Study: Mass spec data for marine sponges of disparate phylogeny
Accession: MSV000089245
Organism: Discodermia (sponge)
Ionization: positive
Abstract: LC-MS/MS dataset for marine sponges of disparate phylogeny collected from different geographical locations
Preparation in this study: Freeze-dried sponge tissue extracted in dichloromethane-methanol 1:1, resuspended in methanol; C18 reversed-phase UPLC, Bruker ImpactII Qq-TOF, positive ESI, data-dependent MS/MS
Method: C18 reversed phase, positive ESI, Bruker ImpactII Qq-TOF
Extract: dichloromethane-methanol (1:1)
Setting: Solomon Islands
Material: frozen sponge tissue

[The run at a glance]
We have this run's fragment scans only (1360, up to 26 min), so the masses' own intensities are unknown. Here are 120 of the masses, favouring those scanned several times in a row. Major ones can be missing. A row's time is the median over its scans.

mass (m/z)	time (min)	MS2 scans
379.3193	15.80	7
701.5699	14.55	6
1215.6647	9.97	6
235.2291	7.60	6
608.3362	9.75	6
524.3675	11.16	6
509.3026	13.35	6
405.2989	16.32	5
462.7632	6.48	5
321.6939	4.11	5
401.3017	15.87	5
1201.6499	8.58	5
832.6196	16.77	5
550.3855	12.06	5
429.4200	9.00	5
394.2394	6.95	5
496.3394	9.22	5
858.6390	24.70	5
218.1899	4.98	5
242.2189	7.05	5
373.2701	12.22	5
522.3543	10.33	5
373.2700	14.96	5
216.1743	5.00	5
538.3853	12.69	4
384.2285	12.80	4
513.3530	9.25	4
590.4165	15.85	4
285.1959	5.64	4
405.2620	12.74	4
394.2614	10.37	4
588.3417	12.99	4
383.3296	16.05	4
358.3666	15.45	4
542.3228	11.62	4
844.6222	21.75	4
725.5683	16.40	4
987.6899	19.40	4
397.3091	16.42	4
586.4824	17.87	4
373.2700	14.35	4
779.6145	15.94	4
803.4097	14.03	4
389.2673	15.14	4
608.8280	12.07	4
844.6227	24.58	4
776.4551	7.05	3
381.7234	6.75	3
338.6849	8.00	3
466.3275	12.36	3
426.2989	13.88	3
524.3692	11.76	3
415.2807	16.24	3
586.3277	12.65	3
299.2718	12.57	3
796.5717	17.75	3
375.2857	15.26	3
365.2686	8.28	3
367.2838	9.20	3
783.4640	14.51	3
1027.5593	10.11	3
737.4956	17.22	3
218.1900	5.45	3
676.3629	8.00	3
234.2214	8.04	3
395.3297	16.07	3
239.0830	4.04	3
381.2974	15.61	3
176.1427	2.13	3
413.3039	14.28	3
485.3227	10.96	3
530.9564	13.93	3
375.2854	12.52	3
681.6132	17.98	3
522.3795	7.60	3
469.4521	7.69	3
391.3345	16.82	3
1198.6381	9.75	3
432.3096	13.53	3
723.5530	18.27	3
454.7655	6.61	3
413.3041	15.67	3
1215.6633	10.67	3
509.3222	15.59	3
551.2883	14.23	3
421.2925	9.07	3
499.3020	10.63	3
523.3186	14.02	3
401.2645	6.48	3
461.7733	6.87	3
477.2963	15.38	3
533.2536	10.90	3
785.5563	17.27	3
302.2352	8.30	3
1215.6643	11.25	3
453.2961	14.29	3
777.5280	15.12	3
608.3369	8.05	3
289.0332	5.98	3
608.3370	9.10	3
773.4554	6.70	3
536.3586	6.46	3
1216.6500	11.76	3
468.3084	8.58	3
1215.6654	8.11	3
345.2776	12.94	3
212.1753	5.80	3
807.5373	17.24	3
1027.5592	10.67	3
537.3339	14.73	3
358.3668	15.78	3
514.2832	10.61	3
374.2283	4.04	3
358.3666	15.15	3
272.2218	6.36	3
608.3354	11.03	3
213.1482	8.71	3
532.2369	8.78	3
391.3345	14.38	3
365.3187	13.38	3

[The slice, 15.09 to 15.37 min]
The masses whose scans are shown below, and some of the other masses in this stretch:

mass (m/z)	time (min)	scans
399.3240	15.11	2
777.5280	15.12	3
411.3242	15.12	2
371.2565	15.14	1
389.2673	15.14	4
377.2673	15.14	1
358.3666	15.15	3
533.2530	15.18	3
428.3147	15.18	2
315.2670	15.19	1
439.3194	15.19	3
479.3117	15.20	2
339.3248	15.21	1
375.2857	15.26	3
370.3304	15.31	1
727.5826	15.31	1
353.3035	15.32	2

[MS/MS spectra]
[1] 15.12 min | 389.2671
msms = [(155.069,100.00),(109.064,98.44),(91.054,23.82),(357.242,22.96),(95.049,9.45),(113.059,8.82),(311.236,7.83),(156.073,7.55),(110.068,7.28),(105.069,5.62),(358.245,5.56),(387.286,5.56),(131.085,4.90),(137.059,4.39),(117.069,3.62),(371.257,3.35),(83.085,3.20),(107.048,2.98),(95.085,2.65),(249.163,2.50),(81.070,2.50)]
Composition C24H37O4+; not identified further. (p = 0.97).
Peak assignments: 91.054 = C7H7+; 95.049 = C6H7O+; 105.069 = C8H9+; 109.064 = C7H9O+; 113.059 = C6H9O2+; 131.085 = C10H11+; 137.059 = C8H9O2+; 155.069 = C8H11O3+; 311.236 = C22H31O+ loss of C2H6O3; 357.242 = C23H33O3+ loss of CH4O

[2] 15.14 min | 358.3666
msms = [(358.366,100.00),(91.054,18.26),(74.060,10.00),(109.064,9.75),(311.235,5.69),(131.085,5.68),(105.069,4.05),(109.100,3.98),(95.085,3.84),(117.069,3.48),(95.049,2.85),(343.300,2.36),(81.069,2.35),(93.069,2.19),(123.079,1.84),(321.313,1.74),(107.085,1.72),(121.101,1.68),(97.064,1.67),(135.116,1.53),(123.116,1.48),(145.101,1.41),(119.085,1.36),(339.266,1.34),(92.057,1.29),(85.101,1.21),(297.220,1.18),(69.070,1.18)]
Ion C22H48NO2+, likely [M+H]+ of C22H47NO2; structure open.

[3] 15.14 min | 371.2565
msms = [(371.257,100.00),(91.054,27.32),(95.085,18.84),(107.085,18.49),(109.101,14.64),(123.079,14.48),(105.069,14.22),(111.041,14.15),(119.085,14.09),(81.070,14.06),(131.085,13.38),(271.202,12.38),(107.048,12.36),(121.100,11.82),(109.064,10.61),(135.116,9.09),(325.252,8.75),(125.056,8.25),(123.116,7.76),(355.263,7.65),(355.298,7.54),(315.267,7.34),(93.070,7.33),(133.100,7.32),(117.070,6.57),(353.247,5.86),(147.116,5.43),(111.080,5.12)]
Best ion formula, uncertain: C24H35O3+. (p = 0.87).
Peak assignments: 81.070 = C6H9+; 91.054 = C7H7+; 93.070 = C7H9+; 95.085 = C7H11+; 105.069 = C8H9+; 107.048 = C7H7O+; 107.085 = C8H11+; 109.064 = C7H9O+; 109.101 = C8H13+; 111.080 = C7H11O+; 117.070 = C9H9+; 119.085 = C9H11+; 121.100 = C9H13+; 123.079 = C8H11O+; 123.116 = C9H15+; 131.085 = C10H11+; 133.100 = C10H13+; 135.116 = C10H15+; 147.116 = C11H15+; 315.267 = C22H35O+ loss of C2O2; 325.252 = C23H33O+ loss of CH2O2; 353.247 = C24H33O2+ loss of H2O; 371.257 = C24H35O3+ precursor

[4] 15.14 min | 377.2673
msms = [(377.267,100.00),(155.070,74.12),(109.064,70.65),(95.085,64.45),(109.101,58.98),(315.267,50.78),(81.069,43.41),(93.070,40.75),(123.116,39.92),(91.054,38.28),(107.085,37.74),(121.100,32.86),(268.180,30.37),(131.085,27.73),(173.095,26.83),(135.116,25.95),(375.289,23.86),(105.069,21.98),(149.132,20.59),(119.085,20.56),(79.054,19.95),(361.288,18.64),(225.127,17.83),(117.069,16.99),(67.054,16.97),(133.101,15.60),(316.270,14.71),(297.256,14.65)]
Best ion formula, uncertain: C23H37O4+. (p = 0.86).
Chance of each structure for C23H38O5 [M+H-H2O]+: 10% Gemeprost, CCCCC(C)(C)C(O)C=CC1C(O)CC(=O)C1CCCCC=CC(=O)OC; 90% other
Peak assignments: 67.054 = C5H7+; 79.054 = C6H7+; 81.069 = C6H9+; 91.054 = C7H7+; 93.070 = C7H9+; 95.085 = C7H11+; 105.069 = C8H9+; 107.085 = C8H11+; 109.064 = C7H9O+; 109.101 = C8H13+; 117.069 = C9H9+; 119.085 = C9H11+; 121.100 = C9H13+; 123.116 = C9H15+; 131.085 = C10H11+; 133.101 = C10H13+; 135.116 = C10H15+; 149.132 = C11H17+; 155.070 = C8H11O3+; 173.095 = C12H13O+; 297.256 = C22H33+ loss of CH4O4; 315.267 = C22H35O+ loss of CH2O3; 377.267 = C23H37O4+ precursor

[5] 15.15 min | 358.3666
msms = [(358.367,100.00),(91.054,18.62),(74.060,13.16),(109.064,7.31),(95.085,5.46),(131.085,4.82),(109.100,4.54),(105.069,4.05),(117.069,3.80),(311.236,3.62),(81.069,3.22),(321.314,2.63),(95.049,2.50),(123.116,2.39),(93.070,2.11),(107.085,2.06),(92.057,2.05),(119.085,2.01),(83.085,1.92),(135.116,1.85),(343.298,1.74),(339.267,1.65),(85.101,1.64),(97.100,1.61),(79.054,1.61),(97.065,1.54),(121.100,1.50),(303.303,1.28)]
Ion C22H48NO2+, likely [M+H]+ of C22H47NO2; structure open.

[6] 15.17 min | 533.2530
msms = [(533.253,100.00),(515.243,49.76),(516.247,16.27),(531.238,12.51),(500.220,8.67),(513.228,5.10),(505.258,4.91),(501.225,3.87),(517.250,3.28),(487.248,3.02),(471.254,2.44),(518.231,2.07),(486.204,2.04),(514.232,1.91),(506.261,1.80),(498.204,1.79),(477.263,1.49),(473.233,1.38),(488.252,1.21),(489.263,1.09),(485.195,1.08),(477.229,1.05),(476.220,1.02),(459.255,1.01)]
Best ion formula, uncertain: C33H33N4O3+. (p = 0.60).
Peak assignments: 471.254 = C32H31N4+ loss of CH2O3; 487.248 = C32H31N4O+ loss of CH2O2; 500.220 = C32H28N4O2+•; 505.258 = C32H33N4O2+ loss of CO; 515.243 = C33H31N4O2+ loss of H2O; 533.253 = C33H33N4O3+ precursor

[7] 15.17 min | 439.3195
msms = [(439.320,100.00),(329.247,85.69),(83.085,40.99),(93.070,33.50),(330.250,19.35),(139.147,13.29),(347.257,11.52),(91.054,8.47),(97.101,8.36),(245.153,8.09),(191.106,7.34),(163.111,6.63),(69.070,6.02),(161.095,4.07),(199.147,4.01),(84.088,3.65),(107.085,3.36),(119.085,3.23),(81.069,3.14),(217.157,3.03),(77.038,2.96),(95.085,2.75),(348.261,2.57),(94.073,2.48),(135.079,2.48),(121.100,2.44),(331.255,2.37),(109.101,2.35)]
Best ion formula, uncertain: C29H43O3+. (p = 0.85).
Peak assignments: 69.070 = C5H9+; 83.085 = C6H11+; 91.054 = C7H7+; 93.070 = C7H9+; 97.101 = C7H13+; 139.147 = C10H19+; 161.095 = C11H13O+; 163.111 = C11H15O+; 191.106 = C12H15O2+; 199.147 = C15H19+; 245.153 = C16H21O2+ loss of C13H22O; 329.247 = C22H33O2+ loss of C7H10O; 347.257 = C22H35O3+ loss of C7H8; 439.320 = C29H43O3+ precursor

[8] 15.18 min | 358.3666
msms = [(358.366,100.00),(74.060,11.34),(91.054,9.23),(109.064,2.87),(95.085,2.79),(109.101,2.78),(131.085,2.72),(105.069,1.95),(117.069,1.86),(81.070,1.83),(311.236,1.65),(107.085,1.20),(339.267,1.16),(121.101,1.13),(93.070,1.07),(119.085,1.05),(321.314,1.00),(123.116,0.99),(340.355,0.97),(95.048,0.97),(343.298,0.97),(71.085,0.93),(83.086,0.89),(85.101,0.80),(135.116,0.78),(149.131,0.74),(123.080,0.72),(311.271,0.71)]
Ion C22H48NO2+, likely [M+H]+ of C22H47NO2; structure open.

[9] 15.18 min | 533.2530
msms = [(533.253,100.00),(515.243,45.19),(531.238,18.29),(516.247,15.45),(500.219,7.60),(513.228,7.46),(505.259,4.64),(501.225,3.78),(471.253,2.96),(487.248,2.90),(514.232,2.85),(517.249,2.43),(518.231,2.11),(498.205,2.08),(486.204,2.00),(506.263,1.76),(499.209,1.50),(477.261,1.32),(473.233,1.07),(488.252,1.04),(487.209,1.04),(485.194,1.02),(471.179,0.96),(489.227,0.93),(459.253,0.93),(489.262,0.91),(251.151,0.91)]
Ion C33H33N4O3+, likely [M+H]+ of C33H32N4O3; structure open. A better scan would help confirm this. (p = 0.73).
Peak assignments: 471.253 = C32H31N4+ loss of CH2O3; 487.248 = C32H31N4O+ loss of CH2O2; 500.219 = C32H28N4O2+•; 505.259 = C32H33N4O2+ loss of CO; 515.243 = C33H31N4O2+ loss of H2O; 533.253 = C33H33N4O3+ precursor

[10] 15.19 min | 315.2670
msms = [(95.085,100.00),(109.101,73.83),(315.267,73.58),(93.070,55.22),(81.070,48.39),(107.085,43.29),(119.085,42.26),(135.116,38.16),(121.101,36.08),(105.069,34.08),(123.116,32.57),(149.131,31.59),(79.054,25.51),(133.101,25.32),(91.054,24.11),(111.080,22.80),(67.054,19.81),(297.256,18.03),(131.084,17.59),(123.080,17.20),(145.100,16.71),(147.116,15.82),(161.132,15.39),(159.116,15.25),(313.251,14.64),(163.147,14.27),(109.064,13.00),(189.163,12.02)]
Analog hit: FA 20:3 | [M+H-H2O]+ | delta +26.0157 | +C2H2. That gives C22H35O+. Suggests C2H2 more (two carbons and a double bond). Treat the relationship as a lead only.
Peak assignments: 67.054 = C5H7+; 79.054 = C6H7+; 81.070 = C6H9+; 91.054 = C7H7+; 93.070 = C7H9+; 95.085 = C7H11+; 105.069 = C8H9+; 107.085 = C8H11+; 109.101 = C8H13+; 111.080 = C7H11O+; 119.085 = C9H11+ loss of C13H24O; 121.101 = C9H13+ loss of C13H22O; 123.080 = C8H11O+ loss of C14H24; 123.116 = C9H15+ loss of C13H20O; 131.084 = C10H11+ loss of C12H24O; 133.101 = C10H13+ loss of C12H22O; 135.116 = C10H15+ loss of C12H20O; 145.100 = C11H13+ loss of C11H22O; 147.116 = C11H15+ loss of C11H20O; 149.131 = C11H17+ loss of C11H18O; 159.116 = C12H15+ loss of C10H20O; 161.132 = C12H17+ loss of C10H18O; 163.147 = C12H19+ loss of C10H16O; 189.163 = C14H21+ loss of C8H14O; 297.256 = C22H33+ loss of H2O; 315.267 = C22H35O+ precursor

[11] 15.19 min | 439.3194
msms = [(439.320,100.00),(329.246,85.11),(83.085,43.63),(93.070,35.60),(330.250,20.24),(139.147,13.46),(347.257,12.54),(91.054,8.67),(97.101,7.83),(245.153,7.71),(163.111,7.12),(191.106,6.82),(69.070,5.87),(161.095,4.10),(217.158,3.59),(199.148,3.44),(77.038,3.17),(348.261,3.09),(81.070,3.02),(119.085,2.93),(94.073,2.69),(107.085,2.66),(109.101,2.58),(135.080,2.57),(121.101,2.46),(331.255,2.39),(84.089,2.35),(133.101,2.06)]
Best ion formula, uncertain: C29H43O3+. (p = 0.85).
Peak assignments: 69.070 = C5H9+; 83.085 = C6H11+; 91.054 = C7H7+; 93.070 = C7H9+; 97.101 = C7H13+; 139.147 = C10H19+; 161.095 = C11H13O+; 163.111 = C11H15O+; 191.106 = C12H15O2+; 199.148 = C15H19+; 217.158 = C15H21O+; 245.153 = C16H21O2+ loss of C13H22O; 329.246 = C22H33O2+ loss of C7H10O; 347.257 = C22H35O3+ loss of C7H8; 439.320 = C29H43O3+ precursor

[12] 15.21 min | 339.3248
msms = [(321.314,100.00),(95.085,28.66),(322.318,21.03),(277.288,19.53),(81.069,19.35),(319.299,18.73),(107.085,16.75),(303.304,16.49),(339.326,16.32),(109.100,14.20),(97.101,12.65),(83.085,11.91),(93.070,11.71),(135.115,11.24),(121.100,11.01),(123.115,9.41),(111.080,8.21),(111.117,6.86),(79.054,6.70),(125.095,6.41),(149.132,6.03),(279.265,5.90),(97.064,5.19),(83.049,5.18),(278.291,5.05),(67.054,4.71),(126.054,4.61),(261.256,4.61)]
Ion C22H43O2+, likely [M+H]+ of C22H42O2; structure open. (p = 0.84).
Peak assignments: 67.054 = C5H7+; 79.054 = C6H7+; 81.069 = C6H9+; 83.049 = C5H7O+; 83.085 = C6H11+; 93.070 = C7H9+; 95.085 = C7H11+; 97.064 = C6H9O+; 97.101 = C7H13+; 107.085 = C8H11+; 109.100 = C8H13+; 111.080 = C7H11O+; 111.117 = C8H15+; 121.100 = C9H13+; 123.115 = C9H15+; 125.095 = C8H13O+; 135.115 = C10H15+; 149.132 = C11H17+; 261.256 = C19H33+; 277.288 = C20H37+ loss of C2H6O2; 279.265 = C19H35O+ loss of C3H8O; 303.304 = C22H39+ loss of 2 H2O; 321.314 = C22H41O+ loss of H2O; 339.326 = C22H43O2+ precursor

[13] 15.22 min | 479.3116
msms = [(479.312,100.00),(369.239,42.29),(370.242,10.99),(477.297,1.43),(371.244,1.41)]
Composition C29H44NaO4+; not identified further. Another ion of the same compound would help confirm this. (p = 0.93)

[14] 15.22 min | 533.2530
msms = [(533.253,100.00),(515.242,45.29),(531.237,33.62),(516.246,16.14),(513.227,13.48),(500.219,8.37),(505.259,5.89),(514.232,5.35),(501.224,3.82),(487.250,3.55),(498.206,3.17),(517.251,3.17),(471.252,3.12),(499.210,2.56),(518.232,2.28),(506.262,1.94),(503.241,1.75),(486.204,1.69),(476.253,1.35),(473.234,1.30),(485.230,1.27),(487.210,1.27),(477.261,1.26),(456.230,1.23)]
Ion C33H33N4O3+, likely [M+H]+ of C33H32N4O3; structure open. A better scan would help confirm this. (p = 0.71).
Peak assignments: 471.252 = C32H31N4+ loss of CH2O3; 487.250 = C32H31N4O+ loss of CH2O2; 499.210 = C32H27N4O2+; 500.219 = C32H28N4O2+•; 505.259 = C32H33N4O2+ loss of CO; 515.242 = C33H31N4O2+ loss of H2O; 533.253 = C33H33N4O3+ precursor

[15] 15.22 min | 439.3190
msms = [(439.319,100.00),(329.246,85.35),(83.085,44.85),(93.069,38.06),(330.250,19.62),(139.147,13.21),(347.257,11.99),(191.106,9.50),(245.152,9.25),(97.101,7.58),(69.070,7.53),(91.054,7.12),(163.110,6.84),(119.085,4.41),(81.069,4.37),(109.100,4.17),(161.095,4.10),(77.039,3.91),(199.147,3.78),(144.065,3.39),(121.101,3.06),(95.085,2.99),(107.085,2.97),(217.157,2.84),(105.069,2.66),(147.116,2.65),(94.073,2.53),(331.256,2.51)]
Best ion formula, uncertain: C29H43O3+. (p = 0.85).
Peak assignments: 69.070 = C5H9+; 77.039 = C6H5+; 81.069 = C6H9+; 83.085 = C6H11+; 91.054 = C7H7+; 93.069 = C7H9+; 97.101 = C7H13+; 109.100 = C8H13+; 119.085 = C9H11+; 139.147 = C10H19+; 161.095 = C11H13O+; 163.110 = C11H15O+; 191.106 = C12H15O2+; 199.147 = C15H19+; 245.152 = C16H21O2+ loss of C13H22O; 329.246 = C22H33O2+ loss of C7H10O; 347.257 = C22H35O3+ loss of C7H8; 439.319 = C29H43O3+ precursor

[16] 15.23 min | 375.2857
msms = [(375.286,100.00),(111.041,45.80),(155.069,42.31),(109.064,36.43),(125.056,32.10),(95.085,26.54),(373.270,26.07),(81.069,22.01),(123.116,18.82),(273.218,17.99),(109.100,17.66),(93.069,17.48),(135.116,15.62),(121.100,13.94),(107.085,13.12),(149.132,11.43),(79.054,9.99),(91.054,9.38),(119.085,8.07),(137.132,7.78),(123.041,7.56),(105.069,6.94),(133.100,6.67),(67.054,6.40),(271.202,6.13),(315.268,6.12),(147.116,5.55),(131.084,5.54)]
Ion C22H40NaO3+, likely [M+Na]+ of C22H40O3; structure open. (p = 0.76).
Peak assignments: 67.054 = C5H7+; 79.054 = C6H7+; 81.069 = C6H9+; 91.054 = C7H7+; 93.069 = C7H9+; 95.085 = C7H11+; 105.069 = C8H9+; 107.085 = C8H11+; 109.064 = C7H9O+; 109.100 = C8H13+; 111.041 = C4H8NaO2+; 119.085 = C9H11+; 121.100 = C9H13+; 123.041 = C5H8NaO2+; 123.116 = C9H15+; 125.056 = C5H10NaO2+; 131.084 = C10H11+; 133.100 = C10H13+; 135.116 = C10H15+; 137.132 = C10H17+; 147.116 = C11H15+; 149.132 = C11H17+; 155.069 = C8H11O3+; 271.202 = C17H28NaO+ loss of C5H12O2; 273.218 = C17H30NaO+ loss of C5H10O2; 315.268 = C22H35O+; 375.286 = C22H40NaO3+ precursor

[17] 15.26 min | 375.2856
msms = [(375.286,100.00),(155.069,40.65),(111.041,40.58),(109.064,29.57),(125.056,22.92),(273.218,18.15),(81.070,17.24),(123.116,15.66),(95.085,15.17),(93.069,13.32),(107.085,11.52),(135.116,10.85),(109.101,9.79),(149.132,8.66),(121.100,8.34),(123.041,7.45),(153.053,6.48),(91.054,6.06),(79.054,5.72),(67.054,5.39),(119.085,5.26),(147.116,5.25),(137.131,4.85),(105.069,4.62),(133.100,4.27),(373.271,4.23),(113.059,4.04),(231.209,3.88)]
Ion C22H40NaO3+, likely [M+Na]+ of C22H40O3; structure open. (p = 0.76).
Peak assignments: 67.054 = C5H7+; 79.054 = C6H7+; 81.070 = C6H9+; 91.054 = C7H7+; 93.069 = C7H9+; 95.085 = C7H11+; 105.069 = C8H9+; 107.085 = C8H11+; 109.064 = C7H9O+; 109.101 = C8H13+; 111.041 = C4H8NaO2+; 113.059 = C6H9O2+; 119.085 = C9H11+; 121.100 = C9H13+; 123.041 = C5H8NaO2+; 123.116 = C9H15+; 125.056 = C5H10NaO2+; 133.100 = C10H13+; 135.116 = C10H15+; 137.131 = C10H17+; 147.116 = C11H15+; 149.132 = C11H17+; 155.069 = C8H11O3+; 231.209 = C17H27+; 273.218 = C17H30NaO+ loss of C5H10O2; 375.286 = C22H40NaO3+ precursor

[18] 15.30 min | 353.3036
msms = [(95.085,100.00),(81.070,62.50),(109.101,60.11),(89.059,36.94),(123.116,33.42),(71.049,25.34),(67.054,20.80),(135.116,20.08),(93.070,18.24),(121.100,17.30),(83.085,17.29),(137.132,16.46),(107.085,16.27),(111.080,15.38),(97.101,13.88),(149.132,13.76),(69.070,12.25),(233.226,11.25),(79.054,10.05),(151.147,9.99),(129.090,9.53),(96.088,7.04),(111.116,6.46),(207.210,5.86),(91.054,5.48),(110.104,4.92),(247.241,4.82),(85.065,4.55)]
Appears at about the same time as scan 16, and together they fit one molecule, C22H40O3, as [M+Na]+ there and [M+H]+ here. Without that clue: Probably MG 19:1, C22H42O4, as [M+H-H2O]+. (p = 0.79).
Peak assignments: 67.054 = C5H7+; 69.070 = C5H9+; 71.049 = C4H7O+; 79.054 = C6H7+; 81.070 = C6H9+; 83.085 = C6H11+; 85.065 = C5H9O+; 91.054 = C7H7+; 93.070 = C7H9+; 95.085 = C7H11+; 97.101 = C7H13+; 107.085 = C8H11+; 109.101 = C8H13+; 111.080 = C7H11O+; 111.116 = C8H15+; 121.100 = C9H13+; 123.116 = C9H15+; 129.090 = C7H13O2+; 135.116 = C10H15+; 137.132 = C10H17+; 149.132 = C11H17+; 151.147 = C11H19+; 207.210 = C15H27+ loss of C7H14O3; 233.226 = C17H29+ loss of C5H12O3; 247.241 = C18H31+ loss of C4H10O3

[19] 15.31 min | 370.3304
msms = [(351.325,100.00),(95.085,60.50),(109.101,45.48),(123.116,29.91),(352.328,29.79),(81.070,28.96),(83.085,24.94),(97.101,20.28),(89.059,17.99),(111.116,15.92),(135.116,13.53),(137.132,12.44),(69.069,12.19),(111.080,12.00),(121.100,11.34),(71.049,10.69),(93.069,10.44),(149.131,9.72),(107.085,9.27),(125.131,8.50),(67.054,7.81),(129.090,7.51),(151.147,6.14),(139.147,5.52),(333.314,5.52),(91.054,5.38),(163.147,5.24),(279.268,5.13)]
Elutes with scan 16, and the two masses fit one molecule, C22H40O3, as [M+Na]+ there and [M+NH4]+ here. The ion is then C22H44NO3+.
Peak assignments: 67.054 = C5H7+; 69.069 = C5H9+; 71.049 = C4H7O+; 81.070 = C6H9+; 83.085 = C6H11+; 91.054 = C7H7+; 93.069 = C7H9+; 95.085 = C7H11+; 97.101 = C7H13+; 107.085 = C8H11+; 109.101 = C8H13+; 111.080 = C7H11O+; 111.116 = C8H15+; 121.100 = C9H13+; 123.116 = C9H15+; 125.131 = C9H17+; 129.090 = C7H13O2+; 135.116 = C10H15+; 137.132 = C10H17+; 139.147 = C10H19+; 149.131 = C11H17+; 151.147 = C11H19+; 163.147 = C12H19+; 279.268 = C19H35O+ loss of C3H9NO2

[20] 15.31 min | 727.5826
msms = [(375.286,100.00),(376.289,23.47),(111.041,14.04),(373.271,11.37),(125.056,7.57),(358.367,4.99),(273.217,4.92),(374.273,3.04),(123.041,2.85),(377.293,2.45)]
Appears at about the same time as scan 16, and together they fit one molecule, C22H40O3, as [M+Na]+ there and [2M+Na]+ here. Likely CC(=O)OCCC(C)CCC1C(C)(O)CCC2C(C)(C)CCCC21C or a close isomer (C22H40O3, [2M+Na]+). Another ion of the same compound would help confirm this. (p = 0.71).
Peak assignments: 111.041 = C4H8NaO2+; 125.056 = C5H10NaO2+; 273.217 = C17H30NaO+

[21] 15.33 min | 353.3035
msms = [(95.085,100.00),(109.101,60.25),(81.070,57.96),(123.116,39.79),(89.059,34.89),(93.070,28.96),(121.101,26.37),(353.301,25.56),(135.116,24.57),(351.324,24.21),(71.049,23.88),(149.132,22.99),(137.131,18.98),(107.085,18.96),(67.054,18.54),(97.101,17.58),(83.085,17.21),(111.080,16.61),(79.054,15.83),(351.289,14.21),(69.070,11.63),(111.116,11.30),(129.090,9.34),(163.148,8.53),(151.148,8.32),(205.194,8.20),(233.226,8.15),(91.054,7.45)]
Comes out with scan 20, and the two masses fit one molecule, C22H40O3, as [2M+Na]+ there and [M+H]+ here. Likely CC(=O)OCCC(C)CCC1C(C)(O)CCC2C(C)(C)CCCC21C or a close isomer (C22H40O3, [M+H]+). (p = 0.77).
Chance of each structure for C22H40O3 [M+H]+: 27% CC(=O)OCCC(C)CCC1C(C)(O)CCC2C(C)(C)CCCC21C; 73% other
Peak assignments: 67.054 = C5H7+; 69.070 = C5H9+; 71.049 = C4H7O+; 79.054 = C6H7+; 81.070 = C6H9+; 83.085 = C6H11+; 91.054 = C7H7+; 93.070 = C7H9+; 95.085 = C7H11+; 97.101 = C7H13+; 107.085 = C8H11+; 109.101 = C8H13+; 111.080 = C7H11O+; 111.116 = C8H15+; 121.101 = C9H13+; 123.116 = C9H15+; 129.090 = C7H13O2+; 135.116 = C10H15+; 137.131 = C10H17+; 149.132 = C11H17+; 151.148 = C11H19+; 163.148 = C12H19+ loss of C10H22O3; 205.194 = C15H25+ loss of C7H16O3; 233.226 = C17H29+ loss of C5H12O3; 353.301 = C22H41O3+ precursor

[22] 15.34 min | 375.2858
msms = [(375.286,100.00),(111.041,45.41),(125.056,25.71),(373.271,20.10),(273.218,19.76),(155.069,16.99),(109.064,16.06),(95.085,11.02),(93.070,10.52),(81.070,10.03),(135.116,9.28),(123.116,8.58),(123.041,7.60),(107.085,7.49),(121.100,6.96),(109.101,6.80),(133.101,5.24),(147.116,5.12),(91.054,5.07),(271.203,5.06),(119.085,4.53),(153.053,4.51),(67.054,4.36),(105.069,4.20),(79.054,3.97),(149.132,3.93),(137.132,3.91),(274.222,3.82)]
Appears at about the same time as scan 20, and the two masses fit one molecule, C22H40O3, as [2M+Na]+ there and [M+Na]+ here. That would make the ion C22H40NaO3+.
Peak assignments: 67.054 = C5H7+; 79.054 = C6H7+; 81.070 = C6H9+; 91.054 = C7H7+; 93.070 = C7H9+; 95.085 = C7H11+; 105.069 = C8H9+; 107.085 = C8H11+; 109.064 = C7H9O+; 109.101 = C8H13+; 111.041 = C4H8NaO2+; 119.085 = C9H11+; 121.100 = C9H13+; 123.041 = C5H8NaO2+; 123.116 = C9H15+; 125.056 = C5H10NaO2+; 133.101 = C10H13+; 135.116 = C10H15+; 137.132 = C10H17+; 147.116 = C11H15+; 149.132 = C11H17+; 153.053 = C6H10NaO3+; 155.069 = C8H11O3+; 273.218 = C17H30NaO+ loss of C5H10O2; 375.286 = C22H40NaO3+ precursor

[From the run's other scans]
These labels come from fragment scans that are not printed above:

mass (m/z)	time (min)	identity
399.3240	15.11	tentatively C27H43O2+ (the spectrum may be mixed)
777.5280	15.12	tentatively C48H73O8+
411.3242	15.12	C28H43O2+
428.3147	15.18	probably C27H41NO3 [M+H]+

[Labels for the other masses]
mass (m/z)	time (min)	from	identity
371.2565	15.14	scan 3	tentatively C24H35O3+
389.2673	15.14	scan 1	C24H37O4+
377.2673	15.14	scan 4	tentatively C23H37O4+
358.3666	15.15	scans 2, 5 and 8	probably C22H47NO2 [M+H]+
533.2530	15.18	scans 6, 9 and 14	probably C33H32N4O3 [M+H]+
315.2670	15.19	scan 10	C22H35O+
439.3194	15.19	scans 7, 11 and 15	tentatively C29H43O3+
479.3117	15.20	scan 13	probably C29H44NaO4+
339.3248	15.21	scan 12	probably C22H42O2 [M+H]+
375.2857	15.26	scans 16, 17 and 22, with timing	probably [M+Na]+ of the molecule that gives 727.5826 (likely CC(=O)OCCC(C)CCC1C(C)(O)CCC2C(C)(C)CCCC21C or an isomer)
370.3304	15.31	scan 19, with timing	probably [M+NH4]+ of the molecule that gives 727.5826 (likely CC(=O)OCCC(C)CCC1C(C)(O)CCC2C(C)(C)CCCC21C or an isomer)
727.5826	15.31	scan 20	likely CC(=O)OCCC(C)CCC1C(C)(O)CCC2C(C)(C)CCCC21C or an isomer, C22H40O3 [2M+Na]+
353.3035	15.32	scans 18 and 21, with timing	likely MG 19:1, C22H42O4 [M+H-H2O]+, though it may just be [M+H]+ of the molecule that gives 727.5826 (likely CC(=O)OCCC(C)CCC1C(C)(O)CCC2C(C)(C)CCCC21C or an isomer)

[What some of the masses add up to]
- At 15.31 min, 3 masses probably come from one molecule, likely CC(=O)OCCC(C)CCC1C(C)(O)CCC2C(C)(C)CCCC21C or an isomer (C22H40O3): 727.5826 [2M+Na]+, 375.2857 [M+Na]+ and 370.3304 [M+NH4]+.